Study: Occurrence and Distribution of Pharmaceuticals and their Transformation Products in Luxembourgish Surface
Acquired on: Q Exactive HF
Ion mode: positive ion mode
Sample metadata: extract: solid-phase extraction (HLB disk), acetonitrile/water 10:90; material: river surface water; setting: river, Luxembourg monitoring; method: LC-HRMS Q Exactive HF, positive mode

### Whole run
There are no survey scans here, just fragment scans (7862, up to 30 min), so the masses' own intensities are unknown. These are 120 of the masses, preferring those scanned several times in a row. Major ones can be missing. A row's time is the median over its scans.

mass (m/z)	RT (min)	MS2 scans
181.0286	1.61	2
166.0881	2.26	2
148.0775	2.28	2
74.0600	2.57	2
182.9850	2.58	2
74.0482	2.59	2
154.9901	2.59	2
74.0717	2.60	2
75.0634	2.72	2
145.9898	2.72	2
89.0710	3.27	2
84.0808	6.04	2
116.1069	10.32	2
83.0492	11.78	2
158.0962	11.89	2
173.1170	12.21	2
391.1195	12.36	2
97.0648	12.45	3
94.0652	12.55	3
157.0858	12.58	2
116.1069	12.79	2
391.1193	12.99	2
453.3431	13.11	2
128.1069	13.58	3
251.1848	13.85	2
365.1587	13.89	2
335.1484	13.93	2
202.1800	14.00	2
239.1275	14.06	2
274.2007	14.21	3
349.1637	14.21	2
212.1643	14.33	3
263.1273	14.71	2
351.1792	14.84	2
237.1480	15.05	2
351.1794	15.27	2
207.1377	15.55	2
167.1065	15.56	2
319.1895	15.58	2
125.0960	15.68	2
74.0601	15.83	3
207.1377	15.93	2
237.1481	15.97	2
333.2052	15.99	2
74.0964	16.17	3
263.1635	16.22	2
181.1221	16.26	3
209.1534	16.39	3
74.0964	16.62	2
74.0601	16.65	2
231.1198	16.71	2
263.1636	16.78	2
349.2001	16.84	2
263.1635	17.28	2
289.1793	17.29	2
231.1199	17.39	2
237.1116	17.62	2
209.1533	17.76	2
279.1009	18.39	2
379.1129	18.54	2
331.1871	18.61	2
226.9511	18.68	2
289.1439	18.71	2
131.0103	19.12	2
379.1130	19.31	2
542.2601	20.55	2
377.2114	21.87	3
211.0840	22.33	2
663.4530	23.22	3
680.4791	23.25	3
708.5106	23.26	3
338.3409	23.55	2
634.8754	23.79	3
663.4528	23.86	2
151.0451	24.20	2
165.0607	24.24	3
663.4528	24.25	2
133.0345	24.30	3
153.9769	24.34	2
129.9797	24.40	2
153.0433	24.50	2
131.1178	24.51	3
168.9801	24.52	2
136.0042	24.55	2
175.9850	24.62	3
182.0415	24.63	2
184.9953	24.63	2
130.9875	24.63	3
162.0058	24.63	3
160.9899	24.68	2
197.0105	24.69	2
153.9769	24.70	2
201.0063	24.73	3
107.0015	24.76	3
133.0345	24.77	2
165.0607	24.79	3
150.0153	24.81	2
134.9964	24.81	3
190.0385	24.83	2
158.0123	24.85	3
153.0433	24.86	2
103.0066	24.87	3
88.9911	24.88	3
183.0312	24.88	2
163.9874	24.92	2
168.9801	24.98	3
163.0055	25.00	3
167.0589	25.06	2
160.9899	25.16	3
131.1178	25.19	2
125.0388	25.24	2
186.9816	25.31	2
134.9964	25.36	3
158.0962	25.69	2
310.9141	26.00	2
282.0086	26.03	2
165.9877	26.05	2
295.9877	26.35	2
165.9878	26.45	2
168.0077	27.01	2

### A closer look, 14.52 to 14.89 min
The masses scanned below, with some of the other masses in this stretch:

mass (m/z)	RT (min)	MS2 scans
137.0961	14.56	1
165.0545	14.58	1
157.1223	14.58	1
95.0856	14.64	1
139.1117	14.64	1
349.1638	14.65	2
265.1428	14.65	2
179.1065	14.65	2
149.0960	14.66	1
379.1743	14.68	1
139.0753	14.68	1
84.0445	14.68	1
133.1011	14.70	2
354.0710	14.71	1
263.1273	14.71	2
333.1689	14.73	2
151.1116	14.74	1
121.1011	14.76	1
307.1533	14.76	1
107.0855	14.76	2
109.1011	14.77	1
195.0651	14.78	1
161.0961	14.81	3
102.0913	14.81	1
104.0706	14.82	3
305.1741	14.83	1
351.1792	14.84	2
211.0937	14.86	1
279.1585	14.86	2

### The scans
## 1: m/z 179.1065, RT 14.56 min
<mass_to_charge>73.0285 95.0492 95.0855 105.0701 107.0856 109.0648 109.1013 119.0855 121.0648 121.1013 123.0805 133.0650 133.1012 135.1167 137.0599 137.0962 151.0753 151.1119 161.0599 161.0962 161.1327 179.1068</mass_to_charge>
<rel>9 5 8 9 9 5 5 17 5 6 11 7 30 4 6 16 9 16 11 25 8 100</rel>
C11H15O2+; most likely C11H14O2 as [M+H]+. No structure assigned.
Fragment ions:
179.1068: C11H15O2+ (precursor)
161.0962: C11H13O+ (H2O lost)
151.1119: C10H15O+ (CO lost)
151.0753: C9H11O2+ (C2H4 lost)
137.0962: C9H13O+ (C2H2O lost)
137.0599: C8H9O2+ (C3H6 lost)
135.1167: C10H15+ (CO2 lost)
133.1012: C10H13+ (CH2O2 lost)
133.0650: C9H9O+ (C2H6O lost)
123.0805: C8H11O+ (C3H4O lost)
121.1013: C9H13+ (C2H2O2 lost)
121.0648: C8H9O+ (C3H6O lost)
119.0855: C9H11+ (C2H4O2 lost)
109.1013: C8H13+ (C3H2O2 lost)
109.0648: C7H9O+ (C4H6O lost)
107.0856: C8H11+ (C3H4O2 lost)
105.0701: C8H9+ (C3H6O2 lost)
95.0855: C7H11+ (C4H4O2 lost)
95.0492: C6H7O+ (C5H8O lost)
73.0285: C3H5O2+
Structure candidates, most likely first:
Loliolide, CC1(C)CC(O)CC2(C)OC(=O)C=C12 as [M+H-H2O]+ (0.19)
4a,7-dimethyl-6,8a-dihydro-5H-chromen-2-one, CC1=CC2OC(=O)C=CC2(C)CC1 as [M+H]+ (0.04)
not listed (0.77)

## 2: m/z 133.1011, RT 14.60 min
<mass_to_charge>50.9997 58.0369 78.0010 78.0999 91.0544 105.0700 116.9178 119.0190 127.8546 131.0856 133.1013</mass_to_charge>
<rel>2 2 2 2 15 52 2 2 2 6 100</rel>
Ion formula C10H13+; adduct and structure open.
Fragment ions:
133.1013: C10H13+ (precursor)
105.0700: C8H9+ (C2H4 lost)
91.0544: C7H7+ (C3H6 lost)

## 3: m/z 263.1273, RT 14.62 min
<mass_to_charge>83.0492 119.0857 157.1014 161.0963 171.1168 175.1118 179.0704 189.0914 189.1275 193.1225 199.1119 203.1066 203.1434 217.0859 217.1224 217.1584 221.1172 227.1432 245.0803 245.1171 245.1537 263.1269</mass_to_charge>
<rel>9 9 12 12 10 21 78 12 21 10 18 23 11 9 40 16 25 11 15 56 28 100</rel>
Ion formula C15H19O4+; adduct and structure open.
Fragment ions:
263.1269: C15H19O4+ (precursor)
245.1171: C15H17O3+ (H2O lost)
221.1172: C13H17O3+ (C2H2O lost)
217.1224: C14H17O2+ (CH2O2 lost)
217.0859: C13H13O3+ (C2H6O lost)
203.1066: C13H15O2+ (C2H4O2 lost)
199.1119: C14H15O+ (CH2O2 + H2O lost)
193.1225: C12H17O2+ (C3H2O2 lost)
189.1275: C13H17O+ (C2H2O3 lost)
189.0914: C12H13O2+ (C3H6O2 lost)
179.0704: C10H11O3+ (C5H8O lost)
175.1118: C12H15O+ (C3H4O3 lost)
171.1168: C13H15+ (C2H4O4 lost)
161.0963: C11H13O+
157.1014: C12H13+
119.0857: C9H11+
83.0492: C5H7O+

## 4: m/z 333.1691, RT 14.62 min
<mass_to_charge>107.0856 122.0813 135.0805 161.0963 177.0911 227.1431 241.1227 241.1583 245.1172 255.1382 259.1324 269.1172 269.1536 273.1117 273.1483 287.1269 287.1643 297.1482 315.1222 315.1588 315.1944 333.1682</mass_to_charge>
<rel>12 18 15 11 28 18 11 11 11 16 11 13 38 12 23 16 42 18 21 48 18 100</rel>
Ion formula C19H25O5+; adduct and structure open.
Fragment ions:
333.1682: C19H25O5+ (precursor)
315.1588: C19H23O4+ (H2O lost)
297.1482: C19H21O3+ (2 H2O lost)
287.1643: C18H23O3+ (CH2O2 lost)
287.1269: C17H19O4+ (C2H6O lost)
273.1483: C17H21O3+ (C2H4O2 lost)
273.1117: C16H17O4+ (C3H8O lost)
269.1536: C18H21O2+ (CH2O2 + H2O lost)
269.1172: C17H17O3+
259.1324: C16H19O3+ (C3H6O2 lost)
255.1382: C17H19O2+ (C2H6O3 lost)
245.1172: C15H17O3+ (C4H8O2 lost)
241.1583: C17H21O+ (C2H4O4 lost)
241.1227: C16H17O2+ (C3H8O3 lost)
227.1431: C16H19O+
177.0911: C11H13O2+
161.0963: C11H13O+
135.0805: C9H11O+
107.0856: C8H11+

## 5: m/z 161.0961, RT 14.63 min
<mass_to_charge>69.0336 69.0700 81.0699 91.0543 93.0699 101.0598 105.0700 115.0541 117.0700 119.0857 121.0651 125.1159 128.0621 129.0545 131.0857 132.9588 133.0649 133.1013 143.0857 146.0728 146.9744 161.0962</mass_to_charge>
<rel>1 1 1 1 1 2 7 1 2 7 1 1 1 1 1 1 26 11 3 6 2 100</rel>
Ion formula C11H13O+; adduct and structure open.
Fragment ions:
161.0962: C11H13O+ (precursor)
146.0728: C10H10O+•
143.0857: C11H11+ (H2O lost)
133.1013: C10H13+ (CO lost)
133.0649: C9H9O+ (C2H4 lost)
119.0857: C9H11+ (C2H2O lost)
117.0700: C9H9+ (C2H4O lost)
105.0700: C8H9+ (C3H4O lost)
91.0543: C7H7+ (C4H6O lost)

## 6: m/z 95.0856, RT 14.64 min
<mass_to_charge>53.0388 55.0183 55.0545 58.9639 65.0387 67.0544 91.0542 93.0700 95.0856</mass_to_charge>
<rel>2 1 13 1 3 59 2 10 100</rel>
Ion formula C7H11+; adduct and structure open.
Fragment ions:
95.0856: C7H11+ (precursor)
67.0544: C5H7+ (C2H4 lost)
65.0387: C5H5+ (C2H6 lost)
55.0545: C4H7+ (C3H4 lost)
53.0388: C4H5+ (C3H6 lost)

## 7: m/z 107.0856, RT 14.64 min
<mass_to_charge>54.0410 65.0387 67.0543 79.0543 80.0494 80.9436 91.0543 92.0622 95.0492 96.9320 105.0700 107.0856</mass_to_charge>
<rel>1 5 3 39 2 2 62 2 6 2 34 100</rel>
Ion formula C8H11+; adduct and structure open.
Fragment ions:
107.0856: C8H11+ (precursor)
91.0543: C7H7+ (CH4 lost)
79.0543: C6H7+ (C2H4 lost)
67.0543: C5H7+ (C3H4 lost)
65.0387: C5H5+ (C3H6 lost)
Structure candidates for C8H12O [M+H-H2O]+, most likely first:
2,5-dimethylcyclohexa-2,4-dien-1-ol, CC1=CC=C(C)C(O)C1 (0.07)
1,5-dimethylcyclohexa-2,4-dien-1-ol, CC1=CC=CC(C)(O)C1 (0.06)
1,4-dimethylcyclohexa-2,4-dien-1-ol, CC1=CCC(C)(O)C=C1 (0.05)
not listed (0.82)

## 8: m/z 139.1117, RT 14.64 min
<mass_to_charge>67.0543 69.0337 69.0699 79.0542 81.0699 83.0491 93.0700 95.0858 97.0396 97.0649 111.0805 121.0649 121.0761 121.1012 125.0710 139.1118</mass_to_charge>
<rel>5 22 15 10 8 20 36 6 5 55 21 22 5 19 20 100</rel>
Ion formula C9H15O+; adduct and structure open.
Fragment ions:
139.1118: C9H15O+ (precursor)
121.1012: C9H13+ (H2O lost)
111.0805: C7H11O+ (C2H4 lost)
97.0649: C6H9O+ (C3H6 lost)
95.0858: C7H11+ (C2H4O lost)
93.0700: C7H9+ (C2H6O lost)
83.0491: C5H7O+ (C4H8 lost)
81.0699: C6H9+ (C3H6O lost)
79.0542: C6H7+ (C3H8O lost)
69.0699: C5H9+ (C4H6O lost)
69.0337: C4H5O+ (C5H10 lost)
67.0543: C5H7+ (C4H8O lost)

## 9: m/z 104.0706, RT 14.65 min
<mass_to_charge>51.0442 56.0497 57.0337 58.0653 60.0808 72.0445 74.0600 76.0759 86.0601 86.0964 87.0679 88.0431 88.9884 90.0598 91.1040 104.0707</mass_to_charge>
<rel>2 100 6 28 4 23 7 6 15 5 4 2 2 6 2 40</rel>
Ion formula C4H10NO2+; adduct and structure open.
Fragment ions:
104.0707: C4H10NO2+ (precursor)
86.0601: C4H8NO+ (H2O lost)
76.0759: C3H10NO+ (CO lost)
74.0600: C3H8NO+ (CH2O lost)
72.0445: C3H6NO+ (CH4O lost)
58.0653: C3H8N+ (CH2O2 lost)
57.0337: C3H5O+ (CH5NO lost)
56.0497: C3H6N+ (CH4O2 lost)

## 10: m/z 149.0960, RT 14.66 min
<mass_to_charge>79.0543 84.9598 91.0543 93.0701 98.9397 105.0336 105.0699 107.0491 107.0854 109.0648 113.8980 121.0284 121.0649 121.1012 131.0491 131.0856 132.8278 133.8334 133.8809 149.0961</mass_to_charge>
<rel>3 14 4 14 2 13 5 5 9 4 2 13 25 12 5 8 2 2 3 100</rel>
Ion formula C10H13O+; adduct and structure open.
Fragment ions:
149.0961: C10H13O+ (precursor)
131.0856: C10H11+ (H2O lost)
121.1012: C9H13+ (CO lost)
121.0649: C8H9O+ (C2H4 lost)
109.0648: C7H9O+ (C3H4 lost)
107.0854: C8H11+ (C2H2O lost)
107.0491: C7H7O+ (C3H6 lost)
105.0699: C8H9+ (C2H4O lost)
105.0336: C7H5O+ (C3H8 lost)
93.0701: C7H9+ (C3H4O lost)
91.0543: C7H7+ (C3H6O lost)
79.0543: C6H7+ (C4H6O lost)

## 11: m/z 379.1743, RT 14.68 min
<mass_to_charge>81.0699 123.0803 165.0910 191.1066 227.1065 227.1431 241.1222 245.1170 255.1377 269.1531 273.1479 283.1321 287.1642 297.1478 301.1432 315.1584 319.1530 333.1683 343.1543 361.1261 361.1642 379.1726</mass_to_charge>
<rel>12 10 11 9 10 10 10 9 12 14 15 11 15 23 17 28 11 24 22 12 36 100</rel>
Mass differences fit H2O to 361.1642, 2 H2O to 343.1543, CH2O2 to 333.1683, CH2O2 + H2O to 315.1584. By mass alone: 123.0803 C8H11O+, 81.0699 C6H9+.

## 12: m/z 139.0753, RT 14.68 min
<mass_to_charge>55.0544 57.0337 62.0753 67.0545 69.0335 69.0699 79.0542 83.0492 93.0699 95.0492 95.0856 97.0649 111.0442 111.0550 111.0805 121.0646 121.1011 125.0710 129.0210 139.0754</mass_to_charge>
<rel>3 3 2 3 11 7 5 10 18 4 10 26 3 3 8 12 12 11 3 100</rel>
Ion formula C8H11O2+; adduct and structure open.
Fragment ions:
139.0754: C8H11O2+ (precursor)
121.0646: C8H9O+ (H2O lost)
111.0805: C7H11O+ (CO lost)
111.0442: C6H7O2+ (C2H4 lost)
97.0649: C6H9O+ (C2H2O lost)
95.0856: C7H11+ (CO2 lost)
95.0492: C6H7O+ (C2H4O lost)
93.0699: C7H9+ (CH2O2 lost)
83.0492: C5H7O+ (C3H4O lost)
79.0542: C6H7+ (C2H4O2 lost)
69.0699: C5H9+ (C3H2O2 lost)
69.0335: C4H5O+ (C4H6O lost)
67.0545: C5H7+ (C3H4O2 lost)
57.0337: C3H5O+ (C5H6O lost)
55.0544: C4H7+ (C4H4O2 lost)

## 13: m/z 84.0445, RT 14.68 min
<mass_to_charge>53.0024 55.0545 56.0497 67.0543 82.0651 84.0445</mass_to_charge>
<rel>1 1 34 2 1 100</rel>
C4H6NO+; most likely C4H5NO as [M+H]+. No structure assigned.
Fragment ions:
84.0445: C4H6NO+ (precursor)
56.0497: C3H6N+ (CO lost)

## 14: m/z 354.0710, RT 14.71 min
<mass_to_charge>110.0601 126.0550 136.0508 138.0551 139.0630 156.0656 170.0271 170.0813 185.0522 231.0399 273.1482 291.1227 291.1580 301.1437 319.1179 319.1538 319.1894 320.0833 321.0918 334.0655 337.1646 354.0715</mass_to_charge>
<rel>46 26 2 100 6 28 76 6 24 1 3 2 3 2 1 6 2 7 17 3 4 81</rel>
C15H13F2N3O3S, [M+H]+: 4'-O-Demethyl pantoprazole sulfide or an isomer (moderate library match). COc1c(CSc2nc3ccc(OC(F)F)cc3[nH]2)[nH]ccc1=O.
Fragment ions:
354.0715: C15H14F2N3O3S+ (precursor)
321.0918: C15H13F2N3O3+•
320.0833: C15H12F2N3O3+ (H2S lost)
231.0399: C9H9F2N2OS+
185.0522: C8H7F2N2O+
170.0271: C7H8NO2S+
138.0551: C7H8NO2+
126.0550: C6H8NO2+
110.0601: C6H8NO+

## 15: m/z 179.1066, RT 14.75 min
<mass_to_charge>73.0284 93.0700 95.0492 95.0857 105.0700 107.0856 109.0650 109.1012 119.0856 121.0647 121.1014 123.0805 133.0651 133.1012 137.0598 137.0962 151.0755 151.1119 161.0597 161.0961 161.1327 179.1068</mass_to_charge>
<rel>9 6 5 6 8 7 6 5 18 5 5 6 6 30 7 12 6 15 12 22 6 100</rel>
Ion formula C11H15O2+; adduct and structure open.
Fragment ions:
179.1068: C11H15O2+ (precursor)
161.0961: C11H13O+ (H2O lost)
151.1119: C10H15O+ (CO lost)
151.0755: C9H11O2+ (C2H4 lost)
137.0962: C9H13O+ (C2H2O lost)
137.0598: C8H9O2+ (C3H6 lost)
133.1012: C10H13+ (CH2O2 lost)
133.0651: C9H9O+ (C2H6O lost)
123.0805: C8H11O+ (C3H4O lost)
121.1014: C9H13+ (C2H2O2 lost)
121.0647: C8H9O+ (C3H6O lost)
119.0856: C9H11+ (C2H4O2 lost)
109.1012: C8H13+ (C3H2O2 lost)
109.0650: C7H9O+ (C4H6O lost)
107.0856: C8H11+ (C3H4O2 lost)
105.0700: C8H9+ (C3H6O2 lost)
95.0857: C7H11+ (C4H4O2 lost)
95.0492: C6H7O+ (C5H8O lost)
93.0700: C7H9+ (C4H6O2 lost)
73.0284: C3H5O2+

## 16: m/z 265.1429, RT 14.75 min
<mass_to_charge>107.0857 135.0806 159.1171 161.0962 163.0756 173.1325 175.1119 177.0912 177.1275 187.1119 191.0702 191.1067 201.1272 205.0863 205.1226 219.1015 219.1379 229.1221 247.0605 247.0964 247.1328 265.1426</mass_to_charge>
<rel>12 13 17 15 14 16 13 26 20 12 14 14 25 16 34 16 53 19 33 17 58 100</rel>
Ion formula C15H21O4+; adduct and structure open.
Fragment ions:
265.1426: C15H21O4+ (precursor)
247.1328: C15H19O3+ (H2O lost)
229.1221: C15H17O2+ (2 H2O lost)
219.1379: C14H19O2+ (CH2O2 lost)
219.1015: C13H15O3+ (C2H6O lost)
205.1226: C13H17O2+ (C2H4O2 lost)
205.0863: C12H13O3+ (C3H8O lost)
201.1272: C14H17O+ (CH2O2 + H2O lost)
191.1067: C12H15O2+ (C3H6O2 lost)
191.0702: C11H11O3+ (C4H10O lost)
187.1119: C13H15O+ (C2H6O3 lost)
177.1275: C12H17O+ (C3H4O3 lost)
177.0912: C11H13O2+ (C4H8O2 lost)
175.1119: C12H15O+ (C3H6O3 lost)
173.1325: C13H17+ (C2H4O4 lost)
163.0756: C10H11O2+
161.0962: C11H13O+
159.1171: C12H15+
135.0806: C9H11O+
107.0857: C8H11+

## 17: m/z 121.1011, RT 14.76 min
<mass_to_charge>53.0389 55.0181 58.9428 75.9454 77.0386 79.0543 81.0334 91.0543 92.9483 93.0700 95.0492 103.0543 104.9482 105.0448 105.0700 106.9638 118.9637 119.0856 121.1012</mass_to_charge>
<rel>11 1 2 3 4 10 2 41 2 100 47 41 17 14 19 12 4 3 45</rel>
Ion formula C9H13+; adduct and structure open.
Fragment ions:
121.1012: C9H13+ (precursor)
105.0700: C8H9+ (CH4 lost)
93.0700: C7H9+ (C2H4 lost)
91.0543: C7H7+ (C2H6 lost)
79.0543: C6H7+ (C3H6 lost)
53.0389: C4H5+ (C5H8 lost)
Structure candidates for C9H14O [M+H-H2O]+, most likely first:
2-methylocta-3,5,7-trien-2-ol, C=CC=CC=CC(C)(C)O (0.06)
nona-3,5,7-trien-2-ol, CC=CC=CC=CC(C)O (0.06)
2,6-dimethylhept-5-en-3-yn-2-ol, CC(C)=CC#CC(C)(C)O (0.04)
not listed (0.84)

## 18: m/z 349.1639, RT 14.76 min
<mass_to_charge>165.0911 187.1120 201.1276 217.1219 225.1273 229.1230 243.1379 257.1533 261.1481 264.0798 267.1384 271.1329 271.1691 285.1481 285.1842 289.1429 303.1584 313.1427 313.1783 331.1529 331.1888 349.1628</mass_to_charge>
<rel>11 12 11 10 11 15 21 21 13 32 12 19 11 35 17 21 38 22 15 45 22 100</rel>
C19H25O6+; most likely C19H24O6 as [M+H]+. No structure assigned.
Fragment ions:
349.1628: C19H25O6+ (precursor)
331.1529: C19H23O5+ (H2O lost)
313.1427: C19H21O4+ (2 H2O lost)
303.1584: C18H23O4+ (CH2O2 lost)
289.1429: C17H21O4+ (C2H4O2 lost)
285.1481: C18H21O3+ (CH2O2 + H2O lost)
271.1691: C18H23O2+ (CH2O4 lost)
271.1329: C17H19O3+ (C2H6O3 lost)
267.1384: C18H19O2+
261.1481: C16H21O3+ (C3H4O3 lost)
257.1533: C17H21O2+ (C2H4O4 lost)
243.1379: C16H19O2+
229.1230: C15H17O2+
225.1273: C16H17O+
217.1219: C14H17O2+
201.1276: C14H17O+
187.1120: C13H15O+
165.0911: C10H13O2+

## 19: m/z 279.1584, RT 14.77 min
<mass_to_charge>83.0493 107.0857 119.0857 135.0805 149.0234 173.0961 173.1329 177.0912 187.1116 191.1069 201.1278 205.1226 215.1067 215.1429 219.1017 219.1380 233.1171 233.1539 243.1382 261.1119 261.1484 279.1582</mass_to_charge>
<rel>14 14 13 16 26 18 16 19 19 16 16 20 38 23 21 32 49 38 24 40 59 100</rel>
Ion formula C16H23O4+; adduct and structure open.
Fragment ions:
279.1582: C16H23O4+ (precursor)
261.1484: C16H21O3+ (H2O lost)
243.1382: C16H19O2+ (2 H2O lost)
233.1539: C15H21O2+ (CH2O2 lost)
233.1171: C14H17O3+ (C2H6O lost)
219.1380: C14H19O2+ (C2H4O2 lost)
219.1017: C13H15O3+ (C3H8O lost)
215.1429: C15H19O+ (CH2O2 + H2O lost)
215.1067: C14H15O2+
205.1226: C13H17O2+ (C3H6O2 lost)
201.1278: C14H17O+ (C2H6O3 lost)
191.1069: C12H15O2+ (C4H8O2 lost)
187.1116: C13H15O+ (C3H8O3 lost)
177.0912: C11H13O2+
173.1329: C13H17+
173.0961: C12H13O+
149.0234: C8H5O3+
135.0805: C9H11O+
119.0857: C9H11+
107.0857: C8H11+
83.0493: C5H7O+

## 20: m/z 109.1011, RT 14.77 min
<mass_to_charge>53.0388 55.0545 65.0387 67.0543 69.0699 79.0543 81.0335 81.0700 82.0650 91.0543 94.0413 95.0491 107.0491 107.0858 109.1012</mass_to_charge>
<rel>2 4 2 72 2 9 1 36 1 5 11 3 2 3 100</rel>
Ion formula C8H13+; adduct and structure open.
Fragment ions:
109.1012: C8H13+ (precursor)
81.0700: C6H9+ (C2H4 lost)
79.0543: C6H7+ (C2H6 lost)
67.0543: C5H7+ (C3H6 lost)
55.0545: C4H7+ (C4H6 lost)

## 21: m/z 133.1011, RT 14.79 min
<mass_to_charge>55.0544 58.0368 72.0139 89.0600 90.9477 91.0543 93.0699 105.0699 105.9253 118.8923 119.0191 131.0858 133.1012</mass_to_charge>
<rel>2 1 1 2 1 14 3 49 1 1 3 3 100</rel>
Ion formula C10H13+; adduct and structure open.
Fragment ions:
133.1012: C10H13+ (precursor)
105.0699: C8H9+ (C2H4 lost)
93.0699: C7H9+ (C3H4 lost)
91.0543: C7H7+ (C3H6 lost)
55.0544: C4H7+ (C6H6 lost)

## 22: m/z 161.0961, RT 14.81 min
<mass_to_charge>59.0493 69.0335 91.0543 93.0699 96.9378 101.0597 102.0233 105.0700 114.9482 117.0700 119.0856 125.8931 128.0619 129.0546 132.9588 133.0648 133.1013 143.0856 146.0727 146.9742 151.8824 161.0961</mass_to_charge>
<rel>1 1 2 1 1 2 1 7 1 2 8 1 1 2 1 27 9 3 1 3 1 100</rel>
Ion formula C11H13O+; adduct and structure open.
Fragment ions:
161.0961: C11H13O+ (precursor)
143.0856: C11H11+ (H2O lost)
133.1013: C10H13+ (CO lost)
133.0648: C9H9O+ (C2H4 lost)
119.0856: C9H11+ (C2H2O lost)
117.0700: C9H9+ (C2H4O lost)
105.0700: C8H9+ (C3H4O lost)
91.0543: C7H7+ (C4H6O lost)

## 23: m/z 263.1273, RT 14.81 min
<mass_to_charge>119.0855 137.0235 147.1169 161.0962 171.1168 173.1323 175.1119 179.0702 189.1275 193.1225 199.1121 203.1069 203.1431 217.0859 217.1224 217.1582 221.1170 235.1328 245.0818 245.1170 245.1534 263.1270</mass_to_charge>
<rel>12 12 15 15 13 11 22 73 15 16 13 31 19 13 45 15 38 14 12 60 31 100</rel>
Ion formula C15H19O4+; adduct and structure open.
Fragment ions:
263.1270: C15H19O4+ (precursor)
245.1170: C15H17O3+ (H2O lost)
235.1328: C14H19O3+ (CO lost)
221.1170: C13H17O3+ (C2H2O lost)
217.1224: C14H17O2+ (CH2O2 lost)
217.0859: C13H13O3+ (C2H6O lost)
203.1069: C13H15O2+ (C2H4O2 lost)
199.1121: C14H15O+ (CH2O2 + H2O lost)
193.1225: C12H17O2+ (C3H2O2 lost)
189.1275: C13H17O+ (C2H2O3 lost)
179.0702: C10H11O3+ (C5H8O lost)
175.1119: C12H15O+ (C3H4O3 lost)
173.1323: C13H17+ (C2H2O4 lost)
171.1168: C13H15+ (C2H4O4 lost)
161.0962: C11H13O+
147.1169: C11H15+
137.0235: C7H5O3+
119.0855: C9H11+

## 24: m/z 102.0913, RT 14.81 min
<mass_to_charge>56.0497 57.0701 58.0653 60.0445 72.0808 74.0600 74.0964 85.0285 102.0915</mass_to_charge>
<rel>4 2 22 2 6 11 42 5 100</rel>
Ion formula C5H12NO+; adduct and structure open.
Fragment ions:
102.0915: C5H12NO+ (precursor)
74.0964: C4H12N+ (CO lost)
74.0600: C3H8NO+ (C2H4 lost)
72.0808: C4H10N+ (CH2O lost)
60.0445: C2H6NO+ (C3H6 lost)
58.0653: C3H8N+ (C2H4O lost)
57.0701: C4H9+ (CH3NO lost)
56.0497: C3H6N+ (C2H6O lost)

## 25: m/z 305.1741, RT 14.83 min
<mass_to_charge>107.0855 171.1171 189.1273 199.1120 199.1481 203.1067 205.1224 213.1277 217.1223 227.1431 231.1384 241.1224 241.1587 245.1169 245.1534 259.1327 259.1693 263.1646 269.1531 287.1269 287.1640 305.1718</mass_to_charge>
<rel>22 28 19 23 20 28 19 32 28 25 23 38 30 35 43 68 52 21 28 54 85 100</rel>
Ion formula C18H25O4+; adduct and structure open.
Fragment ions:
305.1718: C18H25O4+ (precursor)
287.1640: C18H23O3+ (H2O lost)
269.1531: C18H21O2+ (2 H2O lost)
263.1646: C16H23O3+ (C2H2O lost)
259.1693: C17H23O2+ (CH2O2 lost)
259.1327: C16H19O3+ (C2H6O lost)
245.1534: C16H21O2+ (C2H4O2 lost)
245.1169: C15H17O3+ (C3H8O lost)
241.1587: C17H21O+ (CH2O2 + H2O lost)
241.1224: C16H17O2+
231.1384: C15H19O2+ (C3H6O2 lost)
227.1431: C16H19O+ (C2H6O3 lost)
217.1223: C14H17O2+ (C4H8O2 lost)
213.1277: C15H17O+ (C3H8O3 lost)
205.1224: C13H17O2+
203.1067: C13H15O2+
199.1481: C15H19+
199.1120: C14H15O+
189.1273: C13H17O+
171.1171: C13H15+
107.0855: C8H11+

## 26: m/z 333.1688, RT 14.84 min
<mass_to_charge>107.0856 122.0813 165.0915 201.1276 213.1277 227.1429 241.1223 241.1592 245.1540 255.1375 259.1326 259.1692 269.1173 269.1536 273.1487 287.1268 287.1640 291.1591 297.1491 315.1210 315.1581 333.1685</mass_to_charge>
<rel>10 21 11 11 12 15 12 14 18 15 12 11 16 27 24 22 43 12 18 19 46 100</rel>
Ion formula C19H25O5+; adduct and structure open.
Fragment ions:
333.1685: C19H25O5+ (precursor)
315.1581: C19H23O4+ (H2O lost)
297.1491: C19H21O3+ (2 H2O lost)
291.1591: C17H23O4+ (C2H2O lost)
287.1640: C18H23O3+ (CH2O2 lost)
287.1268: C17H19O4+ (C2H6O lost)
273.1487: C17H21O3+ (C2H4O2 lost)
269.1536: C18H21O2+ (CH2O2 + H2O lost)
269.1173: C17H17O3+
259.1692: C17H23O2+ (C2H2O3 lost)
259.1326: C16H19O3+ (C3H6O2 lost)
255.1375: C17H19O2+ (C2H6O3 lost)
245.1540: C16H21O2+ (C3H4O3 lost)
241.1592: C17H21O+ (C2H4O4 lost)
241.1223: C16H17O2+ (C3H8O3 lost)
227.1429: C16H19O+
213.1277: C15H17O+
201.1276: C14H17O+
165.0915: C10H13O2+
107.0856: C8H11+

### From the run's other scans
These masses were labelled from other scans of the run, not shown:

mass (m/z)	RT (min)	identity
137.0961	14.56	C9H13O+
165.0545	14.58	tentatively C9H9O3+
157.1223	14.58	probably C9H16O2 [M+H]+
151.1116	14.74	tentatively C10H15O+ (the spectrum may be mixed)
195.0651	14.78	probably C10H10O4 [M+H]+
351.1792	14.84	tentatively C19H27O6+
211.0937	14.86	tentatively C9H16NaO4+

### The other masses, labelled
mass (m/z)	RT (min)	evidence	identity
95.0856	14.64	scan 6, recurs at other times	C7H11+ (perhaps background, or a peak's tail)
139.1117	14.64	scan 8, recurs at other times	C9H15O+ (perhaps background, or a peak's tail)
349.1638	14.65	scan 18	probably C19H24O6 [M+H]+
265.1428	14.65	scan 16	C15H21O4+
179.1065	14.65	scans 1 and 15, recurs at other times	probably C11H14O2 [M+H]+ (perhaps background, or a peak's tail)
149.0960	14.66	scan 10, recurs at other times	C10H13O+ (perhaps background, or a peak's tail)
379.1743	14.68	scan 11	unknown
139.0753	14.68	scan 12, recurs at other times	C8H11O2+ (perhaps background, or a peak's tail)
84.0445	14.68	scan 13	probably C4H5NO [M+H]+
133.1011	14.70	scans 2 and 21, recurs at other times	C10H13+ (perhaps background, or a peak's tail)
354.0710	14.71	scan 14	tentatively 4'-O-Demethyl pantoprazole sulfide or an isomer, C15H13F2N3O3S [M+H]+
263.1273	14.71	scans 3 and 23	C15H19O4+
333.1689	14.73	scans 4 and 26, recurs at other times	C19H25O5+ (perhaps background, or a peak's tail)
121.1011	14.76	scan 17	C9H13+
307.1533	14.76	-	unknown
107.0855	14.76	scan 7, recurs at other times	C8H11+ (perhaps background, or a peak's tail)
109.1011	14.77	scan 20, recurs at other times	C8H13+ (perhaps background, or a peak's tail)
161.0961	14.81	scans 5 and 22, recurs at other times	C11H13O+ (perhaps background, or a peak's tail)
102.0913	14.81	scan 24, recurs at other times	C5H12NO+ (perhaps background, or a peak's tail)
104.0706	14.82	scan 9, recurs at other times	C4H10NO2+ (perhaps background, or a peak's tail)
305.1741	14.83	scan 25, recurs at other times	C18H25O4+ (perhaps background, or a peak's tail)
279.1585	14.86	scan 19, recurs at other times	C16H23O4+ (perhaps background, or a peak's tail)